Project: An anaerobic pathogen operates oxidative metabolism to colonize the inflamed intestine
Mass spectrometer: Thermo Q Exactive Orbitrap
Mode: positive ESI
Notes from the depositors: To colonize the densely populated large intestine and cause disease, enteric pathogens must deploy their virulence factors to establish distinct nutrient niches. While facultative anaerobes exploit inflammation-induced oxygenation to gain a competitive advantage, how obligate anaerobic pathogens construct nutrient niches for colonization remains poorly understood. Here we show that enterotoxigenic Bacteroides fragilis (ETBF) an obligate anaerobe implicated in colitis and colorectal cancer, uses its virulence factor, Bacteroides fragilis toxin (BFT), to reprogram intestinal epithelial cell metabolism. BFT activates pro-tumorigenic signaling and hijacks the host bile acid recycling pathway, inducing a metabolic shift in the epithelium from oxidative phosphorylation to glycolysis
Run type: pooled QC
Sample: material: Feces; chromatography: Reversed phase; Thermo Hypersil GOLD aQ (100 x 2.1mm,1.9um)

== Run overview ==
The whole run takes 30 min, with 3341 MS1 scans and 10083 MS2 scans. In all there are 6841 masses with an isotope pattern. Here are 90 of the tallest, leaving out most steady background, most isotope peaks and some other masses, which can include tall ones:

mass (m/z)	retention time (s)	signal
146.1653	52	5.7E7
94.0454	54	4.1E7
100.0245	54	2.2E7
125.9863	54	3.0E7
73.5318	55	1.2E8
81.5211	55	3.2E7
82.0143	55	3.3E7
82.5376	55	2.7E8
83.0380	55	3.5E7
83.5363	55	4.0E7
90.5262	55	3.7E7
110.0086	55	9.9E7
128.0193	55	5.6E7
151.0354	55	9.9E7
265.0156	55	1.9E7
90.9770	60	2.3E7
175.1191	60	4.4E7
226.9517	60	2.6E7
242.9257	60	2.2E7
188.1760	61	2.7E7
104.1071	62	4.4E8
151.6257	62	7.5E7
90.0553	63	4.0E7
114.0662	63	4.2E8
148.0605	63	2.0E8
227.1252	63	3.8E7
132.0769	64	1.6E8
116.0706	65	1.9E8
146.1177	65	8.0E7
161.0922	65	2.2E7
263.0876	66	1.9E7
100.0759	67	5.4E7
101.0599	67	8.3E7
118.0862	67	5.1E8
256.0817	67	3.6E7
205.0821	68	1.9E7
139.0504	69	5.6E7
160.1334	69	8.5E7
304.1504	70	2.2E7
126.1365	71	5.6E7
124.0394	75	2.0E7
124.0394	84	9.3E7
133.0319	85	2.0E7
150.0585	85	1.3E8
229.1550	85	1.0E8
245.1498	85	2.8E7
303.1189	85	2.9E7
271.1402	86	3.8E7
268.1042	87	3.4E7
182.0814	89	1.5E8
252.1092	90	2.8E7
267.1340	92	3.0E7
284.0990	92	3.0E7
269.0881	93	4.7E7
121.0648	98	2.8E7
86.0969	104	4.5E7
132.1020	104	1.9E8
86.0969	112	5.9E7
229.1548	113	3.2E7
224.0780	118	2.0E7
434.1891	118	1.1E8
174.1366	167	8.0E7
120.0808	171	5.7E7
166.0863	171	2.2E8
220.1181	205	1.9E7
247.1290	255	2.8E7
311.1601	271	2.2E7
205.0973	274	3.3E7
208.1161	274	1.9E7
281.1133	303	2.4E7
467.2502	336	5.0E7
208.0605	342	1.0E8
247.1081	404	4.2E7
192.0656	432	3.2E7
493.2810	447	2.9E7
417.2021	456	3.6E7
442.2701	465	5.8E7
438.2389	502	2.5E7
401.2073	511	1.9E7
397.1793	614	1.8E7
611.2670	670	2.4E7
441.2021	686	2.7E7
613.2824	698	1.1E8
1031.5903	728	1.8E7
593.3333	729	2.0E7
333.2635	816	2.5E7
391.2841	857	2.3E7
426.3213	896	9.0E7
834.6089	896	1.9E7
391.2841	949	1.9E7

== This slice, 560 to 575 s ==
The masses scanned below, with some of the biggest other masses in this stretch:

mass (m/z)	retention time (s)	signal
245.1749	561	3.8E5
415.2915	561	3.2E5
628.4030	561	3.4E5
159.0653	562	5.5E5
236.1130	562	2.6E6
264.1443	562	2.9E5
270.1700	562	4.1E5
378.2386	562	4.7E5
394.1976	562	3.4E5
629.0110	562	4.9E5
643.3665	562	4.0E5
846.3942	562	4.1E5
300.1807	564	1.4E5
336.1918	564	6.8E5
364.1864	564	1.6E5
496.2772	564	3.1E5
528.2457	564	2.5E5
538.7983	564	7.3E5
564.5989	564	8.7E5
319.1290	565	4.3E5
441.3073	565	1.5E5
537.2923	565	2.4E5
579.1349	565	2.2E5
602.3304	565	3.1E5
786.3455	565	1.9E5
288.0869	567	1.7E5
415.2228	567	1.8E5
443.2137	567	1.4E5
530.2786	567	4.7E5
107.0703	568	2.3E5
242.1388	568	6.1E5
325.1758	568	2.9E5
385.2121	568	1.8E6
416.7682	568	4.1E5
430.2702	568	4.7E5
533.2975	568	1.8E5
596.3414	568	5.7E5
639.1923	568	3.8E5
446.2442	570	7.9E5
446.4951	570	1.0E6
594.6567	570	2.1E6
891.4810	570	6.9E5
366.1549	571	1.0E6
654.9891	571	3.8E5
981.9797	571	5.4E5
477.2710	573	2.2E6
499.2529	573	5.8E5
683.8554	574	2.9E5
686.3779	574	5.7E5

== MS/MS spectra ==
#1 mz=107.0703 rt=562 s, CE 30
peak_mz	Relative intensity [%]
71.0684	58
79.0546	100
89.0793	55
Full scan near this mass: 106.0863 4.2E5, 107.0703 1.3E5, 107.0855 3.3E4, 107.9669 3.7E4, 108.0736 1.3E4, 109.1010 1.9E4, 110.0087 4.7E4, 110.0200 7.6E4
Best ion formula, uncertain: C4H11O3+. This scan alone may not settle the call. Some main peaks are unassigned, so the spectrum may be mixed.

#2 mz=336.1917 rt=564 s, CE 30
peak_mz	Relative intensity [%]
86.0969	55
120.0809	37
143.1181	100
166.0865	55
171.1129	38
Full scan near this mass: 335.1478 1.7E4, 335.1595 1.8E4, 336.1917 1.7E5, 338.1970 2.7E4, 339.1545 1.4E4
Likely formula C17H25N3O4 ([M+H]+, ion C17H26N3O4+). Estimated probability 1.00.
Candidates for C17H25N3O4 [M+H]+, with the chance of each: Gly-Leu-Phe, CC(C)CC(NC(=O)CN)C(=O)NC(Cc1ccccc1)C(=O)O, p=0.20; Leu-Gly-Phe, CC(C)CC(N)C(=O)NCC(=O)NC(Cc1ccccc1)C(=O)O, p=0.05; Val-Ala-Phe, CC(NC(=O)C(N)C(C)C)C(=O)NC(Cc1ccccc1)C(=O)O, p=0.04; none of these, p=0.71
Peak assignments: m/z 171.1129 C8H15N2O2+ (C9H11NO2 lost); m/z 166.0865 C9H12NO2+ (C8H14N2O2 lost); m/z 143.1181 C7H15N2O+ (C10H11NO3 lost); m/z 120.0809 C8H10N+; m/z 86.0969 C5H12N+

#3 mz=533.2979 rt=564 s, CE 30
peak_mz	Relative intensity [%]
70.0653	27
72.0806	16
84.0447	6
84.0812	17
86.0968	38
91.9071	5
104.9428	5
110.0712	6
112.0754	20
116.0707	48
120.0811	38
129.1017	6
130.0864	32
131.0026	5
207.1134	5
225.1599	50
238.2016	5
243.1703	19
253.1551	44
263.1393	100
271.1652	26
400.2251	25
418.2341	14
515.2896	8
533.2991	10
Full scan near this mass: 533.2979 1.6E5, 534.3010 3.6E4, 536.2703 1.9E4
Likely formula C27H40N4O7 ([M+H]+, ion C27H41N4O7+). Estimated probability 0.95.
Peak assignments: m/z 533.2991 C27H41N4O7+ (precursor); m/z 418.2341 C22H32N3O5+ (C5H9NO2 lost); m/z 271.1652 C13H23N2O4+; m/z 263.1393 C14H19N2O3+; m/z 253.1551 C13H21N2O3+; m/z 243.1703 C12H23N2O3+; m/z 225.1599 C12H21N2O2+; m/z 207.1134 C11H15N2O2+; m/z 130.0864 C6H12NO2+; m/z 129.1017 C6H13N2O+; m/z 120.0811 C8H10N+; m/z 116.0707 C5H10NO2+; m/z 112.0754 C6H10NO+; m/z 110.0712 C5H8N3+; m/z 86.0968 C5H12N+; m/z 84.0812 C5H10N+; m/z 84.0447 C4H6NO+; m/z 72.0806 C4H10N+; m/z 70.0653 C4H8N+

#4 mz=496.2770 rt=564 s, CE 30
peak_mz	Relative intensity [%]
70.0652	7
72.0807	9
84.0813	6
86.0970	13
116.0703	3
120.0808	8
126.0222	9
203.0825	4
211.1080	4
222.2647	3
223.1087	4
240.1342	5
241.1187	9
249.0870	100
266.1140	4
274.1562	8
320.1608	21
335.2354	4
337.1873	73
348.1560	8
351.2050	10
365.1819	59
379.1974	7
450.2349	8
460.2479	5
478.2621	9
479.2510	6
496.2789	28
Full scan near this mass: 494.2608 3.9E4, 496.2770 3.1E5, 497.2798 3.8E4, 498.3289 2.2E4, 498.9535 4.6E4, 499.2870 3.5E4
Best ion formula, uncertain: C23H38N5O7+. This spectrum alone may not be enough to confirm it. Estimated probability 0.73.
Peak assignments: m/z 496.2789 C23H38N5O7+ (precursor); m/z 479.2510 C23H35N4O7+ (NH3 lost); m/z 450.2349 C21H32N5O6+ (C2H6O lost); m/z 379.1974 C18H27N4O5+ (C5H11NO2 lost); m/z 365.1819 C17H25N4O5+ (C6H13NO2 lost); m/z 348.1560 C17H22N3O5+ (C6H16N2O2 lost); m/z 337.1873 C16H25N4O4+ (C7H13NO3 lost); m/z 320.1608 C16H22N3O4+ (C7H16N2O3 lost); m/z 274.1562 C15H20N3O2+; m/z 266.1140 C12H16N3O4+; m/z 249.0870 C12H13N2O4+; m/z 241.1187 C11H17N2O4+; m/z 240.1342 C11H18N3O3+; m/z 203.0825 C11H11N2O2+; m/z 120.0808 C8H10N+; m/z 86.0970 C5H12N+; m/z 84.0813 C5H10N+; m/z 72.0807 C4H10N+; m/z 70.0652 C4H8N+

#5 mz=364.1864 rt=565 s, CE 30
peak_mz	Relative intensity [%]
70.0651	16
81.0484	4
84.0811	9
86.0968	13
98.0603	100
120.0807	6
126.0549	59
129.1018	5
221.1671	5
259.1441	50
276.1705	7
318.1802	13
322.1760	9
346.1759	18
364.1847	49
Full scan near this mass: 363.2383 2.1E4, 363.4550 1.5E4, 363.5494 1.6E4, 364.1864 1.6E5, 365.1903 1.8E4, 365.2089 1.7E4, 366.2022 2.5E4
Best ion formula, uncertain: C18H26N3O5+. Estimated probability 0.80.
Peak assignments: m/z 364.1847 C18H26N3O5+ (precursor); m/z 346.1759 C18H24N3O4+ (H2O lost); m/z 322.1760 C16H24N3O4+ (C2H2O lost); m/z 276.1705 C15H22N3O2+ (C3H4O3 lost); m/z 259.1441 C15H19N2O2+ (C3H7NO3 lost); m/z 129.1018 C6H13N2O+; m/z 126.0549 C6H8NO2+; m/z 120.0807 C8H10N+; m/z 98.0603 C5H8NO+; m/z 86.0968 C5H12N+; m/z 84.0811 C5H10N+; m/z 70.0651 C4H8N+

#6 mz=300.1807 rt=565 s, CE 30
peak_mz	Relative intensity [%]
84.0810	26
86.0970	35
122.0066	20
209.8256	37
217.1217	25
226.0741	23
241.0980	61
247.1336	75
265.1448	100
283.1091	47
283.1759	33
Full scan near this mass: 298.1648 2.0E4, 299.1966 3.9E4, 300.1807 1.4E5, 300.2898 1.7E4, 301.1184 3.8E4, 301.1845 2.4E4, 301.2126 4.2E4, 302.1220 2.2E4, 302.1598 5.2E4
The ion is C15H26NO5+.

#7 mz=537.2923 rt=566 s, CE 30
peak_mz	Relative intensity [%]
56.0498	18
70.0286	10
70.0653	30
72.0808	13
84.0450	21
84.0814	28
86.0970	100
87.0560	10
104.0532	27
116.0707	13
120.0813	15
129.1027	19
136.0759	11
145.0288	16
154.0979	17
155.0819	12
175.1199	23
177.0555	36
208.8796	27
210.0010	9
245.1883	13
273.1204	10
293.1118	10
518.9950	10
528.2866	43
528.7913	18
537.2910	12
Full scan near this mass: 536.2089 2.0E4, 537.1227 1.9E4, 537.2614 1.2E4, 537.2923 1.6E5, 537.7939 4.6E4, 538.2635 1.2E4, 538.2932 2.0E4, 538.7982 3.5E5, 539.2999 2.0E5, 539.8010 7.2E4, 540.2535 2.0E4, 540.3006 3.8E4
Best ion formula, uncertain: C26H41N4O8+. This ion alone may not settle the call. Estimated probability 0.58.
Peak assignments: m/z 537.2910 C26H41N4O8+ (precursor); m/z 273.1204 C10H17N4O5+; m/z 245.1883 C15H23N3+•; m/z 177.0555 C10H9O3+; m/z 175.1199 C6H15N4O2+; m/z 155.0819 C7H11N2O2+; m/z 154.0979 C7H12N3O+; m/z 145.0288 C9H5O2+; m/z 136.0759 C8H10NO+; m/z 129.1027 C6H13N2O+; m/z 120.0813 C8H10N+; m/z 116.0707 C5H10NO2+; m/z 87.0560 C3H7N2O+; m/z 86.0970 C5H12N+; m/z 84.0814 C5H10N+; m/z 84.0450 C4H6NO+; m/z 72.0808 C4H10N+; m/z 70.0653 C4H8N+; m/z 70.0286 C3H4NO+; m/z 56.0498 C3H6N+

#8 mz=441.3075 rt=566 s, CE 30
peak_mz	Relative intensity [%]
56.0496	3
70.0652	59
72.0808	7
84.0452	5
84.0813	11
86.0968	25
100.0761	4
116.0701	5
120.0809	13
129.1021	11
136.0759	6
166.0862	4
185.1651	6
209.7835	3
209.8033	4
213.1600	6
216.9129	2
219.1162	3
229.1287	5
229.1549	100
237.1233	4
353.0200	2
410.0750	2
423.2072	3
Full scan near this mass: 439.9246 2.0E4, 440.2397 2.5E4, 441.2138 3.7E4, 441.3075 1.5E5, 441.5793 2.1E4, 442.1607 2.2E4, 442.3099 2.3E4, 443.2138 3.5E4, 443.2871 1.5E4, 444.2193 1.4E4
Likely formula C22H40N4O5 ([M+H]+, ion C22H41N4O5+). Estimated probability 0.95. Class: Polypeptides.
Peak assignments: m/z 229.1549 C11H21N2O3+; m/z 213.1600 C11H21N2O2+; m/z 185.1651 C10H21N2O+; m/z 136.0759 C8H10NO+; m/z 129.1021 C6H13N2O+; m/z 120.0809 C8H10N+; m/z 116.0701 C5H10NO2+; m/z 86.0968 C5H12N+; m/z 84.0813 C5H10N+; m/z 84.0452 C4H6NO+; m/z 72.0808 C4H10N+; m/z 70.0652 C4H8N+

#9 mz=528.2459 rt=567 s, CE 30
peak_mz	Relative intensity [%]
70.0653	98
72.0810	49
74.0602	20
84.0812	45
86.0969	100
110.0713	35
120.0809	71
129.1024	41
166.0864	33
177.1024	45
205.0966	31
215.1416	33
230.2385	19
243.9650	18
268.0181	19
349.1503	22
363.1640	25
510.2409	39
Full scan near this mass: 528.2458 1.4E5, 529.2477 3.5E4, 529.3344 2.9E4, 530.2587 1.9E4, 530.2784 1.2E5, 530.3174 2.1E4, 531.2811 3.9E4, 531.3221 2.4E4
Likely formula C26H33N5O7 ([M+H]+, ion C26H34N5O7+). Estimated probability 0.93. Class: Polypeptides.
Candidates for C26H33N5O7 [M+H]+, with the chance of each: CC(O)C(NC(=O)CNC(=O)C(Cc1ccccc1)NC(=O)CN)C(=O)NC(Cc1ccccc1)C(=O)O (in silico), p=0.17; none of these, p=0.83
Peak assignments: m/z 349.1503 C16H21N4O5+ (C10H13NO2 lost); m/z 215.1416 C13H17N3+•; m/z 205.0966 C11H13N2O2+; m/z 177.1024 C10H13N2O+; m/z 166.0864 C9H12NO2+; m/z 129.1024 C6H13N2O+; m/z 120.0809 C8H10N+; m/z 110.0713 C5H8N3+; m/z 86.0969 C5H12N+; m/z 84.0812 C5H10N+; m/z 74.0602 C3H8NO+; m/z 72.0810 C4H10N+; m/z 70.0653 C4H8N+

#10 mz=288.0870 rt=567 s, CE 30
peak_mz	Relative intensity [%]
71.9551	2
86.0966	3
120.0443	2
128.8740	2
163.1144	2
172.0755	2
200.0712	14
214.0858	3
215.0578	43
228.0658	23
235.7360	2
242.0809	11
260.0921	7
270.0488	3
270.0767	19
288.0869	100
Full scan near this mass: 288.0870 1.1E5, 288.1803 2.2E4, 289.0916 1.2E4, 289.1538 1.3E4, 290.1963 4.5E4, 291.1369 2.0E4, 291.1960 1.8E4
The ion is C15H14NO5+. Estimated probability 0.92.
Peak assignments: m/z 288.0869 C15H14NO5+ (precursor); m/z 270.0767 C15H12NO4+ (H2O lost); m/z 260.0921 C14H14NO4+ (CO lost); m/z 242.0809 C14H12NO3+ (CH2O2 lost); m/z 228.0658 C13H10NO3+ (C2H4O2 lost); m/z 215.0578 C12H9NO3+•; m/z 214.0858 C13H12NO2+ (C2H2O3 lost); m/z 200.0712 C12H10NO2+ (C3H4O3 lost); m/z 172.0755 C11H10NO+ (C4H4O4 lost); m/z 120.0443 C7H6NO+ (C8H8O4 lost)

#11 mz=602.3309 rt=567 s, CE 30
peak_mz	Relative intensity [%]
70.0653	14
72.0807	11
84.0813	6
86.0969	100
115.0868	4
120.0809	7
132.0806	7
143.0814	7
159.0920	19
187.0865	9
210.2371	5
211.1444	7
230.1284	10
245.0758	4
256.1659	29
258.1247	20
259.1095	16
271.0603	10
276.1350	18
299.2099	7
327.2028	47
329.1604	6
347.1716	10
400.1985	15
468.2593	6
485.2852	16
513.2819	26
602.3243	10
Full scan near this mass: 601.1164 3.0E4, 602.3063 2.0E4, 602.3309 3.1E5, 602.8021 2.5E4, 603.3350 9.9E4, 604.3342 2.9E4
Likely formula C29H43N7O7 ([M+H]+, ion C29H44N7O7+). This scan alone may not settle the call. Estimated probability 0.77.
Candidates for C29H43N7O7 [M+H]+, with the chance of each: CC(C)CC(NC(=O)C(C)NC(=O)C(C)N)C(=O)NC(C)C(=O)NC(Cc1c[nH]c2ccccc12)C(=O)NC(C)C(=O)O (in silico), p=0.12; none of these, p=0.88
Peak assignments: m/z 602.3243 C29H44N7O7+ (precursor); m/z 513.2819 C26H37N6O5+ (C3H7NO2 lost); m/z 485.2852 C22H39N5O7+•; m/z 400.1985 C20H26N5O4+; m/z 347.1716 C17H23N4O4+; m/z 327.2028 C15H27N4O4+; m/z 276.1350 C14H18N3O3+; m/z 271.0603 C15H11O5+; m/z 258.1247 C14H16N3O2+; m/z 256.1659 C12H22N3O3+; m/z 230.1284 C13H16N3O+; m/z 211.1444 C11H19N2O2+; m/z 187.0865 C11H11N2O+; m/z 159.0920 C10H11N2+; m/z 143.0814 C6H11N2O2+; m/z 132.0806 C9H10N+; m/z 120.0809 C8H10N+; m/z 115.0868 C5H11N2O+; m/z 86.0969 C5H12N+; m/z 84.0813 C5H10N+; m/z 72.0807 C4H10N+; m/z 70.0653 C4H8N+

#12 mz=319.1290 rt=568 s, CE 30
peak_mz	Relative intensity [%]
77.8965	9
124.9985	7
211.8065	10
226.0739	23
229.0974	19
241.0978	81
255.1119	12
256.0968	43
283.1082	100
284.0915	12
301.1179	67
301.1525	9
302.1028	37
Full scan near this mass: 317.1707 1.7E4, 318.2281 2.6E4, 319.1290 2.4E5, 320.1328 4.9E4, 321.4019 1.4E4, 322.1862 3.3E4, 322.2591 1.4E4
Likely formula C16H18N2O5 ([M+H]+, ion C16H19N2O5+). Estimated probability 0.96.
Candidates for C16H18N2O5 [M+H]+, with the chance of each: C=CC1=C(C)C(=O)NC1(O)C=C1NC(=O)C(CCC(=O)O)=C1C, p=0.19; C=CC1=C(C)C(=O)NC1=CC1(O)NC(=O)C(CCC(=O)O)=C1C, p=0.08; C=CC1=C(C)C(O)(C=C2NC(=O)C(CCC(=O)O)=C2C)NC1=O, p=0.06; none of these, p=0.67
Peak assignments: m/z 302.1028 C16H16NO5+ (NH3 lost); m/z 301.1179 C16H17N2O4+ (H2O lost); m/z 284.0915 C16H14NO4+ (H2O + NH3 lost); m/z 283.1082 C16H15N2O3+ (2 H2O lost); m/z 256.0968 C15H14NO3+ (CH5NO2 lost); m/z 241.0978 C14H13N2O2+ (C2H6O3 lost); m/z 229.0974 C13H13N2O2+ (C3H6O3 lost); m/z 226.0739 C13H10N2O2+•; m/z 124.9985 C4HN2O3+ (C12H18O2 lost)

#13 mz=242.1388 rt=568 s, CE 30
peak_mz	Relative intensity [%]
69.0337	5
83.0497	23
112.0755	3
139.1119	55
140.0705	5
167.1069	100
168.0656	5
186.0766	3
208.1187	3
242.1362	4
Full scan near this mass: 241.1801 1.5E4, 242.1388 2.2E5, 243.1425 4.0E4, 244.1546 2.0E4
The ion is C12H20NO4+. Estimated probability 1.00. Class: Carboxylic acids and derivatives.
Peak assignments: m/z 242.1362 C12H20NO4+ (precursor); m/z 168.0656 C8H10NO3+ (C4H10O lost); m/z 167.1069 C10H15O2+ (C2H5NO2 lost); m/z 140.0705 C7H10NO2+ (C5H10O2 lost); m/z 139.1119 C9H15O+ (C3H5NO3 lost); m/z 83.0497 C5H7O+ (C7H13NO3 lost); m/z 69.0337 C4H5O+ (C8H15NO3 lost)

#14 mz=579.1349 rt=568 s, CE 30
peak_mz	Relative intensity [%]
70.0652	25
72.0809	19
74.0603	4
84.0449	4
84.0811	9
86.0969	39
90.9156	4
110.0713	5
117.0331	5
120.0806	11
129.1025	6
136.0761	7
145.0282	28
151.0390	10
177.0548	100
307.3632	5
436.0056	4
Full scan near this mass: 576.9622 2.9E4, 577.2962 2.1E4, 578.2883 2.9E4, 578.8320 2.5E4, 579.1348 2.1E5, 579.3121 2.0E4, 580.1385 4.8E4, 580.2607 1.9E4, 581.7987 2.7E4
Low-mass fragments fit 136.0761 C8H10NO+, 129.1025 C6H13N2O+, 120.0806 C8H10N+, 117.0331 C8H5O+, 110.0713 C5H8N3+, 86.0969 C5H12N+, 84.0811 C5H10N+, 72.0809 C4H10N+, 70.0652 C4H8N+.

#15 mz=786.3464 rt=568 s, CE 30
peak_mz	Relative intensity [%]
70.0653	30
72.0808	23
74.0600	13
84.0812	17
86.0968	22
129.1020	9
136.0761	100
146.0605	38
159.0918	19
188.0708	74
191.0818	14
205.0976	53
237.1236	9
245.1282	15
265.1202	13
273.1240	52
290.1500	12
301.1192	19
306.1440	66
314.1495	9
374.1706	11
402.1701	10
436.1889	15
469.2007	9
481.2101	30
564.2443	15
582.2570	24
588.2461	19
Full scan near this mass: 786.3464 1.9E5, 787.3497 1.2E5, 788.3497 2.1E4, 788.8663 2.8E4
Low-mass fragments fit 159.0918 C10H11N2+, 136.0761 C8H10NO+, 129.1020 C6H13N2O+, 86.0968 C5H12N+, 84.0812 C5H10N+, 74.0600 C3H8NO+, 72.0808 C4H10N+, 70.0653 C4H8N+.

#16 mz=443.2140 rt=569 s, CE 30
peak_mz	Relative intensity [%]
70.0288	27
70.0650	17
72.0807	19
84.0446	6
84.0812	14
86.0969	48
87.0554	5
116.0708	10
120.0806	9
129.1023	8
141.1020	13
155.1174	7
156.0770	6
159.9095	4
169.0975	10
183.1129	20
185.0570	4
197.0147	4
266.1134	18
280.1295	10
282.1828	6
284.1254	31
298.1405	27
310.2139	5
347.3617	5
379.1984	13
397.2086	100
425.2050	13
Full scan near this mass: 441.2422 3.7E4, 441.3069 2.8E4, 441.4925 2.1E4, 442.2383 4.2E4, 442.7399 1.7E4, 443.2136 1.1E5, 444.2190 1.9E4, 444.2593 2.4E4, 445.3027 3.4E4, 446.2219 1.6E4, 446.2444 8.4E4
Likely formula C19H30N4O8 ([M+H]+, ion C19H31N4O8+). Estimated probability 0.75.
Peak assignments: m/z 425.2050 C19H29N4O7+ (H2O lost); m/z 397.2086 C18H29N4O6+ (CH2O2 lost); m/z 379.1984 C18H27N4O5+ (CH2O2 + H2O lost); m/z 298.1405 C13H20N3O5+ (C6H11NO3 lost); m/z 280.1295 C13H18N3O4+ (C6H13NO4 lost); m/z 266.1134 C12H16N3O4+ (C7H15NO4 lost); m/z 183.1129 C9H15N2O2+; m/z 169.0975 C8H13N2O2+; m/z 156.0770 C6H10N3O2+; m/z 155.1174 C8H15N2O+; m/z 141.1020 C7H13N2O+; m/z 129.1023 C6H13N2O+; m/z 120.0806 C8H10N+; m/z 116.0708 C5H10NO2+; m/z 87.0554 C3H7N2O+; m/z 86.0969 C5H12N+; m/z 84.0812 C5H10N+; m/z 84.0446 C4H6NO+; m/z 72.0807 C4H10N+; m/z 70.0650 C4H8N+; m/z 70.0288 C3H4NO+

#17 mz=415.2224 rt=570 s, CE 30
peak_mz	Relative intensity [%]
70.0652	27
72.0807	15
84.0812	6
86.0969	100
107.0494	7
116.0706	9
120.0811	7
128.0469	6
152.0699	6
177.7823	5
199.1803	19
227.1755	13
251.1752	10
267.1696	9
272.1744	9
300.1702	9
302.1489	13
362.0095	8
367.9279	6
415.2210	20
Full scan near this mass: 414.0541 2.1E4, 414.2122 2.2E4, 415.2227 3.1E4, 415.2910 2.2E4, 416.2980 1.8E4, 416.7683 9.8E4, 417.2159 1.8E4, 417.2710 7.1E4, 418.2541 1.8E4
Likely formula C23H30N2O5 ([M+H]+, ion C23H31N2O5+). Estimated probability 0.91. Class: Phenols. This scan alone may not settle the call.
Candidates for C23H30N2O5 [M+H]+, with the chance of each: O=C(CCc1ccc(O)cc1)NCCCCCNC(=O)CCc1ccc(O)c(O)c1 (in silico), p=0.18; none of these, p=0.82
Peak assignments: m/z 415.2210 C23H31N2O5+ (precursor); m/z 267.1696 C14H23N2O3+ (C9H8O2 lost); m/z 251.1752 C14H23N2O2+ (C9H8O3 lost); m/z 227.1755 C12H23N2O2+ (C11H8O3 lost); m/z 199.1803 C11H23N2O+; m/z 152.0699 C8H10NO2+; m/z 120.0811 C8H10N+; m/z 116.0706 C5H10NO2+; m/z 107.0494 C7H7O+; m/z 86.0969 C5H12N+; m/z 84.0812 C5H10N+; m/z 72.0807 C4H10N+; m/z 70.0652 C4H8N+

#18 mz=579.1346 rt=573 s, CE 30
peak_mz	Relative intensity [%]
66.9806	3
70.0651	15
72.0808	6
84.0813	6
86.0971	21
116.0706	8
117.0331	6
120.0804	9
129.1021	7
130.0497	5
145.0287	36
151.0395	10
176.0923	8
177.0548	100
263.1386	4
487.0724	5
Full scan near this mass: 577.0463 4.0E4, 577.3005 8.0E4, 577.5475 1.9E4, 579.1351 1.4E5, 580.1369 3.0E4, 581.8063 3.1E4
Low-mass fragments fit 129.1021 C6H13N2O+, 120.0804 C8H10N+, 117.0331 C8H5O+, 116.0706 C5H10NO2+, 84.0813 C5H10N+, 72.0808 C4H10N+, 70.0651 C4H8N+.

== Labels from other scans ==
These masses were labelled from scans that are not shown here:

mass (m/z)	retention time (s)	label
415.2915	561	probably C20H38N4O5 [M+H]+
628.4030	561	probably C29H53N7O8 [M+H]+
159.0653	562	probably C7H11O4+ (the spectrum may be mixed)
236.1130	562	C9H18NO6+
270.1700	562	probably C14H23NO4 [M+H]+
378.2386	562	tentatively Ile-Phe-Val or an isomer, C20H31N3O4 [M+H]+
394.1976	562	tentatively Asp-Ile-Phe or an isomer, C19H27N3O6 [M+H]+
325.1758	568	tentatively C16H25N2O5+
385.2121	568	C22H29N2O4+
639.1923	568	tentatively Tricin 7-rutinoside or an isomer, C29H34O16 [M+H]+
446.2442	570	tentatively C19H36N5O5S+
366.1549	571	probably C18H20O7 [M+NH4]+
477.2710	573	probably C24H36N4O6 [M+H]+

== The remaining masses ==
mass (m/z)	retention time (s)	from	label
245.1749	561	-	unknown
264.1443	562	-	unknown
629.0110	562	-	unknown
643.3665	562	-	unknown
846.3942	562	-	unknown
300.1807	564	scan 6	probably C15H26NO5+
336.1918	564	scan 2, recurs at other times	probably C17H25N3O4 [M+H]+ (perhaps background, or a peak's tail)
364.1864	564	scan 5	tentatively C18H26N3O5+
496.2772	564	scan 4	tentatively C23H38N5O7+
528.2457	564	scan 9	probably C26H33N5O7 [M+H]+
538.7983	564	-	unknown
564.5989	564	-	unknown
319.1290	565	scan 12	probably C16H18N2O5 [M+H]+
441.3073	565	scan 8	probably C22H40N4O5 [M+H]+
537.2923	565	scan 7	tentatively C26H41N4O8+
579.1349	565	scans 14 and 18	unknown
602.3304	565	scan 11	probably C29H43N7O7 [M+H]+
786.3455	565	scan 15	unknown
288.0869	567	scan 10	C15H14NO5+
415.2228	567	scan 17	probably C23H30N2O5 [M+H]+
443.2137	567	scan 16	probably C19H30N4O8 [M+H]+
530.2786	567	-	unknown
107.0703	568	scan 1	tentatively C4H11O3+ (the spectrum may be mixed)
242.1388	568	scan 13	C12H20NO4+
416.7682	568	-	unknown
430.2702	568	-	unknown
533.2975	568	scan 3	probably C27H40N4O7 [M+H]+
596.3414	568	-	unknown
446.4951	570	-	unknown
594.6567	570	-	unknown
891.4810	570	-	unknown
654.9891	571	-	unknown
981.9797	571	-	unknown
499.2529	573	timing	probably [M+Na]+ of the molecule that gives 477.2710 (C24H36N4O6)
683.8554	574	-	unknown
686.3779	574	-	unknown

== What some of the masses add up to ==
- At 573 s, 2 masses probably come from one molecule, C24H36N4O6: 477.2710 [M+H]+ and 499.2529 [M+Na]+.